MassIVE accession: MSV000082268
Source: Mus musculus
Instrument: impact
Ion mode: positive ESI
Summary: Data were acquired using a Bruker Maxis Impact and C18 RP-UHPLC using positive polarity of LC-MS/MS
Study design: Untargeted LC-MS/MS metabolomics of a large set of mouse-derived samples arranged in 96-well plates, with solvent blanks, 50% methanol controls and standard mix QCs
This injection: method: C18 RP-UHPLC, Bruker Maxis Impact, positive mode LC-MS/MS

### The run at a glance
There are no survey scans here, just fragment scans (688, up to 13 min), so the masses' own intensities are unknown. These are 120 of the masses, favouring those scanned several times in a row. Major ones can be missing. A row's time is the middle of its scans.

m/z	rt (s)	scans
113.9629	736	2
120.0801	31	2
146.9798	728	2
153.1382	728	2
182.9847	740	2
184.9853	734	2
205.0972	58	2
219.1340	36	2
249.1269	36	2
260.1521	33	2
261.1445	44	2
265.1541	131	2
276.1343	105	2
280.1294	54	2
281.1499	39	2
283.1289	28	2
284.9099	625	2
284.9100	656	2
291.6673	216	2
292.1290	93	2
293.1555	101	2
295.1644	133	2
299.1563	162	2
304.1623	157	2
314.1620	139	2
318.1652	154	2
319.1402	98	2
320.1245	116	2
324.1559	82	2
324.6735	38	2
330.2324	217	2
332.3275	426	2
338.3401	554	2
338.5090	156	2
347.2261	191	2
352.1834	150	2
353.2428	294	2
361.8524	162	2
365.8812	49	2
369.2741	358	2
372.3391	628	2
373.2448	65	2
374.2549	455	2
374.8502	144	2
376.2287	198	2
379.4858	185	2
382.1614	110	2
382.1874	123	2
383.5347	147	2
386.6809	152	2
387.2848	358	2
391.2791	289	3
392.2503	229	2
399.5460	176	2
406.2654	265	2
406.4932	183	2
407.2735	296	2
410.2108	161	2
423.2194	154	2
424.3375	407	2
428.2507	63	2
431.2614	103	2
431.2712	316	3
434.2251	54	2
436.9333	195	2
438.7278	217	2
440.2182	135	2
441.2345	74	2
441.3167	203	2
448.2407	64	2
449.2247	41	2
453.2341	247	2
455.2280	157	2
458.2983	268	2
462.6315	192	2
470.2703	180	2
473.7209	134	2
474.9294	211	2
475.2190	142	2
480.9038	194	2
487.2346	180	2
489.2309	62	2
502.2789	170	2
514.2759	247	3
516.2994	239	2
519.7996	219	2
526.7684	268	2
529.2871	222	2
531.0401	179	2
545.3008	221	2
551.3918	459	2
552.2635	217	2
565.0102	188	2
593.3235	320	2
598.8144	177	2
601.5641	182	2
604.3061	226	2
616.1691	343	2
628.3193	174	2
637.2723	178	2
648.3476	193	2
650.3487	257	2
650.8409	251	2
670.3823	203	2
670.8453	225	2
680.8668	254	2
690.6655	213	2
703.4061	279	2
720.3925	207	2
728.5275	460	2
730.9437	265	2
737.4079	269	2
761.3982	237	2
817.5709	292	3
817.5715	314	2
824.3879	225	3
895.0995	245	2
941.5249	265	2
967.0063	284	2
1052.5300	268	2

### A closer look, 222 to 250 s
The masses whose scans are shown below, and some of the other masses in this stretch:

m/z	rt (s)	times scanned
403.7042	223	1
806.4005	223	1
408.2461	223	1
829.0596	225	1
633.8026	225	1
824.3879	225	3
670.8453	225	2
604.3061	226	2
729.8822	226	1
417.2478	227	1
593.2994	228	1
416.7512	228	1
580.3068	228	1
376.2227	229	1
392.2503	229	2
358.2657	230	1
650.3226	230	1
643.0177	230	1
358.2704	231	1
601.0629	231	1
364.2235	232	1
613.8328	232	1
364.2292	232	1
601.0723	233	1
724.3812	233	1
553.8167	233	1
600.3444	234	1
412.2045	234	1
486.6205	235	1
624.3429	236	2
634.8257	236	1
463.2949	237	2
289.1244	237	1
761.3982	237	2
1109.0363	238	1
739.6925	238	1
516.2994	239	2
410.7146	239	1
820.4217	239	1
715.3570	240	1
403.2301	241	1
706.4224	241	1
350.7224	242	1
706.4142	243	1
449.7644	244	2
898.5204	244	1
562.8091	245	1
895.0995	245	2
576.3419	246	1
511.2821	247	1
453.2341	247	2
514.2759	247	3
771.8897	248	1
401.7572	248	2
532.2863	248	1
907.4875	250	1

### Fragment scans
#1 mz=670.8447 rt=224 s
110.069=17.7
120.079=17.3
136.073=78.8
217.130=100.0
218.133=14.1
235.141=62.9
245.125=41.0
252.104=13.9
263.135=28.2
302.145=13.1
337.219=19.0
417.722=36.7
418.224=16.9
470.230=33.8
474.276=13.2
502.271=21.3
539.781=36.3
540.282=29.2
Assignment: Not annotated.

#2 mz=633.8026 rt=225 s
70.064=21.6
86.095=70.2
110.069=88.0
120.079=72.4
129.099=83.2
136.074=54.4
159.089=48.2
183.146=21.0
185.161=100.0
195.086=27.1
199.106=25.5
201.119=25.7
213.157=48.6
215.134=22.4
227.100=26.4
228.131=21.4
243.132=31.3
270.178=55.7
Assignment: Small ions: 86.095 C5H12N+, 70.064 C4H8N+. Often a marker: 86.095 (leucine or isoleucine immonium), 70.064 (proline immonium); isomers are possible.

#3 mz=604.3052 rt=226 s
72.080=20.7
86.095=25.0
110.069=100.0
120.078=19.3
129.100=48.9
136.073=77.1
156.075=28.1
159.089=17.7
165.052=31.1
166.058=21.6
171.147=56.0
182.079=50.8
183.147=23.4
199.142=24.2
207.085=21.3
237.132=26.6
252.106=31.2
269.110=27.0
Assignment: Small ions: 86.095 C5H12N+, 72.080 C4H10N+. Often a marker: 86.095 (leucine or isoleucine immonium); isomers are possible.

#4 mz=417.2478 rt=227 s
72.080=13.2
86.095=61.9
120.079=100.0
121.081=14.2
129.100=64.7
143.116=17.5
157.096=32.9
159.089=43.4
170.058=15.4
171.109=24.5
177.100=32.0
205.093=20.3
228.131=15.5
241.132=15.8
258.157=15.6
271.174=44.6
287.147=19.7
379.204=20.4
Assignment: [M+H]+ of C22H32N4O4; a weak lead is CCC(C)C(NC(=O)C(NC(=O)C(N)Cc1c[nH]c2ccccc12)C(C)C)C(=O)O or something close to it. This scan alone may not settle the call.
Assigned peaks: m/z 72.080 C4H10N+ | m/z 86.095 C5H12N+ | m/z 143.116 C7H15N2O+ | m/z 157.096 C7H13N2O2+ | m/z 177.100 C10H13N2O+ | m/z 205.093 C6H13N4O4+ | m/z 228.131 C10H18N3O3+ (C12H15NO lost) | m/z 241.132 C15H17N2O+ (C7H16N2O3 lost) | m/z 258.157 C15H20N3O+ (C7H13NO3 lost) | m/z 271.174 C12H23N4O3+ (C10H10O lost) | m/z 287.147 C15H19N4O2+ (C7H14O2 lost)
Possible structures for C22H32N4O4 [M+H]+ (probability): CCC(C)C(NC(=O)C(NC(=O)C(N)Cc1c[nH]c2ccccc12)C(C)C)C(=O)O: 0.33 | CC(C)CC(NC(=O)C(NC(=O)C(N)Cc1c[nH]c2ccccc12)C(C)C)C(=O)O: 0.15 | other: 0.52

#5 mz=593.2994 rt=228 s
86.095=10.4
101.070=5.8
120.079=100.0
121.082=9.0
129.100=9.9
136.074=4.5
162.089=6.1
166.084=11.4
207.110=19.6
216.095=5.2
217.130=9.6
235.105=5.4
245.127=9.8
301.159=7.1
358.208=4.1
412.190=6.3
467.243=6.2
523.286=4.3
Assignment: Small ions: 101.070 C4H9N2O+, 86.095 C5H12N+.

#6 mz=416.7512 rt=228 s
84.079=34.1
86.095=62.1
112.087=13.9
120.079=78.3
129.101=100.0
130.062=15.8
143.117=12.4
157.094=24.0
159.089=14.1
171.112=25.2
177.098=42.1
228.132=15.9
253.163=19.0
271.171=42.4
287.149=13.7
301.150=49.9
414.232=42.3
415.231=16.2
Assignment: Small ions: 86.095 C5H12N+, 84.079 C5H10N+. Often a marker: 86.095 (leucine or isoleucine immonium), 84.079 (lysine or pipecolate immonium); isomers are possible.

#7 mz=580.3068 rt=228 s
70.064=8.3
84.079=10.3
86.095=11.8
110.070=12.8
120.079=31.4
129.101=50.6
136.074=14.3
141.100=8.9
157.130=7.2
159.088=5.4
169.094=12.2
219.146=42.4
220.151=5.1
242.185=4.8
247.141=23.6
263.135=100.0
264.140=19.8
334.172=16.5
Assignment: Small ions: 86.095 C5H12N+, 84.079 C5H10N+, 70.064 C4H8N+.

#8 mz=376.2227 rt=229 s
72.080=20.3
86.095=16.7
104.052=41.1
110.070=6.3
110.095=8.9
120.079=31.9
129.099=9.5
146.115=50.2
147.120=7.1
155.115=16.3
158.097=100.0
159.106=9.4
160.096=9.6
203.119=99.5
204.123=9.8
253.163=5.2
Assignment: Ion C17H34N3O4S+, likely [M+H]+ of C17H33N3O4S; structure open.
Assigned peaks: m/z 72.080 C4H10N+ | m/z 86.095 C5H12N+ | m/z 104.052 C4H10NS+ | m/z 110.070 C5H8N3+ | m/z 110.095 C7H12N+ | m/z 146.115 C7H16NO2+ | m/z 158.097 C11H12N+ | m/z 160.096 C7H14NO3+ | m/z 203.119 C9H19N2OS+ (C8H15NO3 lost) | m/z 253.163 C15H25OS+ (C2H9N3O3 lost)

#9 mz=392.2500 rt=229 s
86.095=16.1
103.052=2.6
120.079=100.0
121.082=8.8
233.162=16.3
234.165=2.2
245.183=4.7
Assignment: Ion C21H34N3O4+, likely [M+H]+ of C21H33N3O4; structure open. This scan alone may not settle the call.
Assigned peaks: m/z 86.095 C5H12N+ | m/z 245.183 C12H25N2O3+ (C9H9NO lost)
Possible structures for C21H33N3O4 [M+H]+ (probability): Phe-Ile-Ile, CCC(C)C(NC(=O)C(NC(=O)C(N)Cc1ccccc1)C(C)CC)C(=O)O: 0.05 | Phe-Leu-Ile, CCC(C)C(NC(=O)C(CC(C)C)NC(=O)C(N)Cc1ccccc1)C(=O)O: 0.03 | Ile-Phe-Ile, CCC(C)C(N)C(=O)NC(Cc1ccccc1)C(=O)NC(C(=O)O)C(C)CC: 0.03 | other: 0.89

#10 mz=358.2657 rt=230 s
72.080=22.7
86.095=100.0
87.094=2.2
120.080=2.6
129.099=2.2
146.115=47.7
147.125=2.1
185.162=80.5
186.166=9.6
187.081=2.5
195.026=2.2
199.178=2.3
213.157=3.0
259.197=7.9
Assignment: Small ions: 86.095 C5H12N+, 72.080 C4H10N+. Often a marker: 86.095 (leucine or isoleucine immonium); isomers are possible.

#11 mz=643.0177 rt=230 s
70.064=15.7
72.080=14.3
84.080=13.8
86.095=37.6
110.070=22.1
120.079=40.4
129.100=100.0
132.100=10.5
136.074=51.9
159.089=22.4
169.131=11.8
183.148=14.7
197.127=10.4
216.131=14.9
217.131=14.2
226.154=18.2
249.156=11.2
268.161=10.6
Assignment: Small ions: 86.095 C5H12N+, 84.080 C5H10N+, 72.080 C4H10N+, 70.064 C4H8N+. Often a marker: 86.095 (leucine or isoleucine immonium), 70.064 (proline immonium); isomers are possible.

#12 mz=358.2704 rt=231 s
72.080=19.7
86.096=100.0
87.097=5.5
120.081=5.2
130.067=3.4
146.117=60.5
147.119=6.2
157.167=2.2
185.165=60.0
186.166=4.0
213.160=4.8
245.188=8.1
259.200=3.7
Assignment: Ion C18H36N3O4+, likely [M+H]+ of C18H35N3O4; structure open. Class: Polypeptides.
Assigned peaks: m/z 72.080 C4H10N+ | m/z 86.096 C5H12N+ | m/z 146.117 C7H16NO2+ | m/z 185.165 C10H21N2O+ (C8H15NO3 lost) | m/z 213.160 C11H21N2O2+ (C7H15NO2 lost) | m/z 245.188 C17H25O+

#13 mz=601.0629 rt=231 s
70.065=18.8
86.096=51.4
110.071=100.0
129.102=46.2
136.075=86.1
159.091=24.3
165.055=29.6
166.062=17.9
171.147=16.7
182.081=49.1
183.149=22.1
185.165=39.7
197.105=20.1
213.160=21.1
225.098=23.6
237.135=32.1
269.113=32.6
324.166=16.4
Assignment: Small ions: 86.096 C5H12N+, 70.065 C4H8N+. Often a marker: 86.096 (leucine or isoleucine immonium), 70.065 (proline immonium); isomers are possible.

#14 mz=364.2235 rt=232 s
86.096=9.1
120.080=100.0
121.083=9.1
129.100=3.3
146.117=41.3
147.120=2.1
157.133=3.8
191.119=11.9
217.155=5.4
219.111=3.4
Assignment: Ion C19H30N3O4+, likely [M+H]+ of C19H29N3O4; structure open. Class: Polypeptides.
Assigned peaks: m/z 86.096 C5H12N+ | m/z 146.117 C7H16NO2+ | m/z 191.119 C11H15N2O+ (C8H15NO3 lost) | m/z 217.155 C10H21N2O3+ (C9H9NO lost)
Possible structures for C19H29N3O4 [M+H]+ (probability): COC(=O)C(CC(C)C)NC(=O)C(Cc1ccccc1)NC(=O)C(C)N (in silico): 0.14 | other: 0.86

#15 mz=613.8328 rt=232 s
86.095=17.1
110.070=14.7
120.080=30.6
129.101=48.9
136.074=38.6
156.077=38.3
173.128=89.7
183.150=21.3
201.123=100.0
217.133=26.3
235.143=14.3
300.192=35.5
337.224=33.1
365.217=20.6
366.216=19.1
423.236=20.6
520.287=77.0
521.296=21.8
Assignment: Small ions: 86.095 C5H12N+. Often a marker: 86.095 (leucine or isoleucine immonium); isomers are possible.

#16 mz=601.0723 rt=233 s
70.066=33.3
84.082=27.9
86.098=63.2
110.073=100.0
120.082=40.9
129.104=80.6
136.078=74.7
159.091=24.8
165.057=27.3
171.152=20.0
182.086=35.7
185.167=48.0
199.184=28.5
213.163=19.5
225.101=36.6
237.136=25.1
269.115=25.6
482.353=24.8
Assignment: Small ions: 84.082 C5H10N+, 70.066 C4H8N+. Often a marker: 84.082 (lysine or pipecolate immonium), 70.066 (proline immonium); isomers are possible.

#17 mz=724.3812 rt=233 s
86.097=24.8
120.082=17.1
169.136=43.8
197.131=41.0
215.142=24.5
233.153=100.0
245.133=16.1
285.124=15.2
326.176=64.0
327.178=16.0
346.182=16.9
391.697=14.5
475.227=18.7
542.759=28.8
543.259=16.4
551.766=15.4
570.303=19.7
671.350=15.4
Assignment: Small ions: 86.097 C5H12N+. Often a marker: 86.097 (leucine or isoleucine immonium); isomers are possible.

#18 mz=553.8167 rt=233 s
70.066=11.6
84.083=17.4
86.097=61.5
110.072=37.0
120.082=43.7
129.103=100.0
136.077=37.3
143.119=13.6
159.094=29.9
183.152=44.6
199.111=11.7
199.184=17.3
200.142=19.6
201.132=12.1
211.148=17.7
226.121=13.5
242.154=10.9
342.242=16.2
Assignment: Small ions: 86.097 C5H12N+, 70.066 C4H8N+. Often a marker: 86.097 (leucine or isoleucine immonium); isomers are possible.

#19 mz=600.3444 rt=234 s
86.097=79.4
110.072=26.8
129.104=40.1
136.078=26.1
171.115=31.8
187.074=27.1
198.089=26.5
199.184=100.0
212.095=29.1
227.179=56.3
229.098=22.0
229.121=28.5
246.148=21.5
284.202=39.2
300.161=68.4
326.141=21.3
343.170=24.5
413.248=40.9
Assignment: Small ions: 86.097 C5H12N+.

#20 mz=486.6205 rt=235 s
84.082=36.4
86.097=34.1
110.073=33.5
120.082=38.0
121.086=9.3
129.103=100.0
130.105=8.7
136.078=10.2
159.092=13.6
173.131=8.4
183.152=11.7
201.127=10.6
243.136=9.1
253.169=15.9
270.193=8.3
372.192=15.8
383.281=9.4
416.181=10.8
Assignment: Small ions: 86.097 C5H12N+, 84.082 C5H10N+. Often a marker: 86.097 (leucine or isoleucine immonium), 84.082 (lysine or pipecolate immonium); isomers are possible.

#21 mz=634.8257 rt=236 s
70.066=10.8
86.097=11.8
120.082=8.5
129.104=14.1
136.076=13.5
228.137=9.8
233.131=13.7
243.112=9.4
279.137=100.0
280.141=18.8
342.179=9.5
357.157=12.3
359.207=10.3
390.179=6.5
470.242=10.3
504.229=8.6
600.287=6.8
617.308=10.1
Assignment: Small ions: 86.097 C5H12N+, 70.066 C4H8N+.

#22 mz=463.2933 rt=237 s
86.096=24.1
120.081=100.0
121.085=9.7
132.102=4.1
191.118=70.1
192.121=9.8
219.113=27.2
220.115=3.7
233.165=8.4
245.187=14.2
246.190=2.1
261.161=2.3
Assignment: Ion formula C24H39N4O5+; adduct and structure open. This scan alone may not settle the call.
Assigned peaks: m/z 86.096 C5H12N+ | m/z 132.102 C6H14NO2+ | m/z 191.118 C11H15N2O+ | m/z 219.113 C12H15N2O2+ | m/z 233.165 C14H21N2O+

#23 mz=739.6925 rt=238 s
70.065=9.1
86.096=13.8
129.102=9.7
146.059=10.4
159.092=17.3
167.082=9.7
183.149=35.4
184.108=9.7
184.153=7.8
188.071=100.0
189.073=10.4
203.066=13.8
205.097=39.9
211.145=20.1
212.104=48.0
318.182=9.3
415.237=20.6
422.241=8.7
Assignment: Small ions: 86.096 C5H12N+, 70.065 C4H8N+.

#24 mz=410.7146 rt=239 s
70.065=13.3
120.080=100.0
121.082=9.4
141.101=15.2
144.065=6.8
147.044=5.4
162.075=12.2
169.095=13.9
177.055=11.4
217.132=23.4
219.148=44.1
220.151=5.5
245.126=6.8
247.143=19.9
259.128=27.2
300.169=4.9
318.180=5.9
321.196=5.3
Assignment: Small ions: 144.065 C6H10NO3+, 70.065 C4H8N+.

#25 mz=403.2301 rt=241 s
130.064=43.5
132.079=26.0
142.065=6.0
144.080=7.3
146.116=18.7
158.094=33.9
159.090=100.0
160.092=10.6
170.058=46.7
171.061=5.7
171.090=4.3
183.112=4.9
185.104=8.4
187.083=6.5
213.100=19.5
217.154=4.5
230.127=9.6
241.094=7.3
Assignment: Ion C21H31N4O4+, likely [M+H]+ of C21H30N4O4; structure open.
Assigned peaks: m/z 130.064 C9H8N+ | m/z 132.079 C9H10N+ | m/z 142.065 C10H8N+ | m/z 144.080 C10H10N+ | m/z 159.090 C10H11N2+ | m/z 170.058 C11H8NO+ | m/z 171.090 C11H11N2+ | m/z 183.112 C9H15N2O2+ | m/z 187.083 C6H11N4O3+ | m/z 213.100 C13H13N2O+ (C8H18N2O3 lost) | m/z 217.154 C10H21N2O3+ (C11H10N2O lost) | m/z 230.127 C13H16N3O+ (C8H15NO3 lost)
Possible structures for C21H30N4O4 [M+H]+ (probability): COC(=O)C(CC(C)C)NC(=O)C(C)NC(=O)C(N)Cc1c[nH]c2ccccc12: 0.43 | other: 0.57

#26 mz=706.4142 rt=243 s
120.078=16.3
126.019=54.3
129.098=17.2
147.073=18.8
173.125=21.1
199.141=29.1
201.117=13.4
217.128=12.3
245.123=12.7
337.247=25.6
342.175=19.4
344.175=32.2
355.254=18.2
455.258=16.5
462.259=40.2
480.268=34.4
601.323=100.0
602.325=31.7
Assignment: Small ions: 126.019 C5H4NO3+.

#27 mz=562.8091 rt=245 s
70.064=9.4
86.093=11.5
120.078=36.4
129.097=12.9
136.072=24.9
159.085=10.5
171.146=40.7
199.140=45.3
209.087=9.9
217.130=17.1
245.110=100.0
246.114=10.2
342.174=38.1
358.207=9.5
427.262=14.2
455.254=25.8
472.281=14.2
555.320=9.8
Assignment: Small ions: 70.064 C4H8N+.

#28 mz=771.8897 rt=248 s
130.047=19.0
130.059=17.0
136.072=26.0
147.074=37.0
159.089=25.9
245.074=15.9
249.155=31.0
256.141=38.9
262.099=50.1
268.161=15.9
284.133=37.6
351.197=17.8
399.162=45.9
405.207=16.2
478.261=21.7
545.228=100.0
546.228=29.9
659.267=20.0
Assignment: Small ions: 147.074 C5H11N2O3+.

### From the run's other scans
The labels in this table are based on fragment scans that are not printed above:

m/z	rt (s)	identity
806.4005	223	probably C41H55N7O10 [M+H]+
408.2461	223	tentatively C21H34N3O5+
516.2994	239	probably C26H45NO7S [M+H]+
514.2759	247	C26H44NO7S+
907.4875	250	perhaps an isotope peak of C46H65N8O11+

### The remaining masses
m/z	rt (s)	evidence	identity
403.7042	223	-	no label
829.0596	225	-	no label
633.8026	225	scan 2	no label
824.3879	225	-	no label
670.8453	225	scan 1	no label
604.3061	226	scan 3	no label
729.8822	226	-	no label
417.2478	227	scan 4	tentatively CCC(C)C(NC(=O)C(NC(=O)C(N)Cc1c[nH]c2ccccc12)C(C)C)C(=O)O or an isomer, C22H32N4O4 [M+H]+
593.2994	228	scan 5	no label
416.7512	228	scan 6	no label
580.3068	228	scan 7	no label
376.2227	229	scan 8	probably C17H33N3O4S [M+H]+
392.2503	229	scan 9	probably C21H33N3O4 [M+H]+
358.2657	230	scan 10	no label
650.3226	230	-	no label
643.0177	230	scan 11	no label
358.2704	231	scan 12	probably C18H35N3O4 [M+H]+
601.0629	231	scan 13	no label
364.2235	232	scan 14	probably C19H29N3O4 [M+H]+
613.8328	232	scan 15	no label
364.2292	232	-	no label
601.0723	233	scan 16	no label
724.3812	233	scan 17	no label
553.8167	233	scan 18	no label
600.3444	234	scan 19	no label
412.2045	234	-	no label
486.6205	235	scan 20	no label
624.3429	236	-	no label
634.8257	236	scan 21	no label
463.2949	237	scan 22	probably C24H39N4O5+
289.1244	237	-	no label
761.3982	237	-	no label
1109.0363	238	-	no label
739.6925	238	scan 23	no label
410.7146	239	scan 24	no label
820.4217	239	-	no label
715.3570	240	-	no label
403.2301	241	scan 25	probably C21H30N4O4 [M+H]+
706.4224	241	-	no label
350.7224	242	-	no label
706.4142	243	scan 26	no label
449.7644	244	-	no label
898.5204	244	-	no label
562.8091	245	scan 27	no label
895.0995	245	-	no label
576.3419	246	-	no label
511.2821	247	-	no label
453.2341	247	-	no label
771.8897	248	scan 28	no label
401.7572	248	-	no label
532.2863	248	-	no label